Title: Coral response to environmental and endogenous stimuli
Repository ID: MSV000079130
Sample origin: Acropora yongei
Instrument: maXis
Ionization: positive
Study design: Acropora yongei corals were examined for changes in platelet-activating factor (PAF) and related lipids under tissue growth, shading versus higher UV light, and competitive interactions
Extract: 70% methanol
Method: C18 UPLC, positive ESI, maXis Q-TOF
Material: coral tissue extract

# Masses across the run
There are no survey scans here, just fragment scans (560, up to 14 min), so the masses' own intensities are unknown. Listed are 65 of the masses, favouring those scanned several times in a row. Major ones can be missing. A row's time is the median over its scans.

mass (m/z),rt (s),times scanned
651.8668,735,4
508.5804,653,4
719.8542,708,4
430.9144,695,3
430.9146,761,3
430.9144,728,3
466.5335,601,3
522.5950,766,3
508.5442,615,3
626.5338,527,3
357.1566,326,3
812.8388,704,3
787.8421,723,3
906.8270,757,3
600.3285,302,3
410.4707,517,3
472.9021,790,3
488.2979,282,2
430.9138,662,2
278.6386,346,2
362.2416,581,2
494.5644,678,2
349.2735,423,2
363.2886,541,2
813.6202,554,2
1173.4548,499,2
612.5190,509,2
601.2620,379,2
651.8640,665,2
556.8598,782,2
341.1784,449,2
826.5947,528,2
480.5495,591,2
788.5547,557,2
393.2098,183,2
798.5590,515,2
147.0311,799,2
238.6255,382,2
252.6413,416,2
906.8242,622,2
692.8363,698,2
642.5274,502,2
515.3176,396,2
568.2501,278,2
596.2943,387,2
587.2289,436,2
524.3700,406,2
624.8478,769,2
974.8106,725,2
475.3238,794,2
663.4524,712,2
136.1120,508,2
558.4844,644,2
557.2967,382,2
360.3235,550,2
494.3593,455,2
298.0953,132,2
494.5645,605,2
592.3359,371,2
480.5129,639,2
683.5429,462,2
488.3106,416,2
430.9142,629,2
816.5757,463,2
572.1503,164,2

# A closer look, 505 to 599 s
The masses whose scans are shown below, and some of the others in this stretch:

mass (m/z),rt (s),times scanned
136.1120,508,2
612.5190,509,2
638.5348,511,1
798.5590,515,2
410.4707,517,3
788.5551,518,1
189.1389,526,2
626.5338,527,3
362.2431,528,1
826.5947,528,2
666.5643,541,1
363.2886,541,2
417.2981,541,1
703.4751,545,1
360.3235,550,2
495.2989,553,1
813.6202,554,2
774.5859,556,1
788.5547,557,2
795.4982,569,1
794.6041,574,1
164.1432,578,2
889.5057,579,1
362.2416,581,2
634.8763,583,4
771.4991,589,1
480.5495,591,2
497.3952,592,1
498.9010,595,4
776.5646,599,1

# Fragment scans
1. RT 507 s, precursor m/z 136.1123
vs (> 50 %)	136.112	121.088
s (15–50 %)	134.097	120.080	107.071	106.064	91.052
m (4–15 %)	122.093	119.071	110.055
Composition C9H14N+; not identified further. Class: Pyridines and derivatives.
Fragment ions: 136.112: precursor; 120.080: C8H10N+; 106.064: C7H8N+

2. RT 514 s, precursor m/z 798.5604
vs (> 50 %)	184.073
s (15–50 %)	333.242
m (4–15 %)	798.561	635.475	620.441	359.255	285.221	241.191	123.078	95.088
Ion C44H81NO9P+, likely [M+H]+ of C44H80NO9P; structure open.
Fragment ions: 620.441: C36H63NO5P+; 359.255: C23H35O3+; 333.242: C21H33O3+; 285.221: C20H29O+; 184.073: C5H15NO4P+

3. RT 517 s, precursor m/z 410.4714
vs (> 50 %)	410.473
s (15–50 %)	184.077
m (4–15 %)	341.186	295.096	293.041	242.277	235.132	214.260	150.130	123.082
Best ion formula, uncertain: C28H60N+. This scan alone may not settle the call.

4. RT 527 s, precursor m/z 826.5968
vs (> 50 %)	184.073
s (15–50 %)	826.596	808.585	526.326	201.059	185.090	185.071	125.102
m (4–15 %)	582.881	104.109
A weak lead: PC 38:4;O, C46H84NO9P, [M+H]+.
Fragment ions: 826.596: precursor; 808.585: C46H83NO8P+; 526.326: C28H49NO6P+; 184.073: C5H15NO4P+; 104.109: C5H14NO+

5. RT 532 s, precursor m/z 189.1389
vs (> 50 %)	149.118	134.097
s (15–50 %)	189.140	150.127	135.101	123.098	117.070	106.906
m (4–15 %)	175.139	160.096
Composition C12H17N2+; not identified further.

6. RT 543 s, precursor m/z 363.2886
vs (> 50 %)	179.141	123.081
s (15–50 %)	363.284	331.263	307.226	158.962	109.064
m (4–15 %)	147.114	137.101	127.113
Best ion formula, uncertain: C23H39O3+.
Fragment ions: 331.263: C22H35O2+; 307.226: C19H31O3+; 179.141: C12H19O+; 127.113: C8H15O+; 123.081: C8H11O+; 109.064: C7H9O+

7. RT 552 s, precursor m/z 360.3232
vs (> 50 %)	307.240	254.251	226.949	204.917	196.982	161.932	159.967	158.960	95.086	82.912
Composition C22H43NNaO+; not identified further. This ion alone may not settle the call. Some main peaks are unassigned, so the spectrum may be mixed.

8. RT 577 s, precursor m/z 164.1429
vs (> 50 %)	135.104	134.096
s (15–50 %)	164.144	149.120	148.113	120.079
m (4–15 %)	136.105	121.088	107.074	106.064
Ion C11H18N+, likely [M+H]+ of C11H17N; structure open. Class: Pyridines and derivatives.
Fragment ions: 164.144: precursor; 148.113: C10H14N+; 134.096: C9H12N+; 106.064: C7H8N+

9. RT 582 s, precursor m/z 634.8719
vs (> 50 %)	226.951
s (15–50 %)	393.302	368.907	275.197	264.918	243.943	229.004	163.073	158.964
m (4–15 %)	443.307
Reads as salt cluster ion. This scan alone may not settle the call.

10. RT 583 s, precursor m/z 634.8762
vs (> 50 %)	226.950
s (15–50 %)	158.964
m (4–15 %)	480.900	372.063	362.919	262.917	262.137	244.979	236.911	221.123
Reads as salt cluster ion. This scan alone may not settle the call.

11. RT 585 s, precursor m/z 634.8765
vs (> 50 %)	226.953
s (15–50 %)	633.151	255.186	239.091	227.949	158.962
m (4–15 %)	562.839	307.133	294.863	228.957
Reads as salt cluster ion. This scan alone may not settle the call.

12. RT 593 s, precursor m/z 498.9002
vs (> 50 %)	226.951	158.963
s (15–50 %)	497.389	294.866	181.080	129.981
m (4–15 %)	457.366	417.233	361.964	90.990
Reads as salt cluster ion. This scan alone may not settle the call.

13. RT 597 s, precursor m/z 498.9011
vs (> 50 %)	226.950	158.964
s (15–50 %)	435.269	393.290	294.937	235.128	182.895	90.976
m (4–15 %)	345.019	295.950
Reads as salt cluster ion. This scan alone may not settle the call.

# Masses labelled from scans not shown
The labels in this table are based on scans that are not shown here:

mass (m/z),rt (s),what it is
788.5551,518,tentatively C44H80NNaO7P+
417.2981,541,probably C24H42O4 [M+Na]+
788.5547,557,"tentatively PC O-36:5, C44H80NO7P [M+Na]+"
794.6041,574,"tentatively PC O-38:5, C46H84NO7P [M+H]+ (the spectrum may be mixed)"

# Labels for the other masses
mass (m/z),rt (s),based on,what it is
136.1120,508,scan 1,C9H14N+
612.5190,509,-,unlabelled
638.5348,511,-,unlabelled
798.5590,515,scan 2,probably C44H80NO9P [M+H]+
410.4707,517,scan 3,tentatively C28H60N+
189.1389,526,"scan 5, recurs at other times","probably C12H17N2+ (perhaps background, or a peak's tail)"
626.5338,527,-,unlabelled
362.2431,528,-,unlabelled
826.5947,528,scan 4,"tentatively PC 38:4;O, C46H84NO9P [M+H]+"
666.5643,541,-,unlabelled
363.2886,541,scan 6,tentatively C23H39O3+
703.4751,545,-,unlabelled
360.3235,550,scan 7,probably C22H43NNaO+ (the spectrum may be mixed)
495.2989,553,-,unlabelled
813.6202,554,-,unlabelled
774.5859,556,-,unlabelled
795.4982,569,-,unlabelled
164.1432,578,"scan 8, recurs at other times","probably C11H17N [M+H]+ (perhaps background, or a peak's tail)"
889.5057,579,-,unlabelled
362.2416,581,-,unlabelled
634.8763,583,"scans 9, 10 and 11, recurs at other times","probably a salt cluster ion (perhaps background, or a peak's tail)"
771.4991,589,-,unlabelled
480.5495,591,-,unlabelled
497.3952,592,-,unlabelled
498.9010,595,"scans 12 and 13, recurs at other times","probably a salt cluster ion (perhaps background, or a peak's tail)"
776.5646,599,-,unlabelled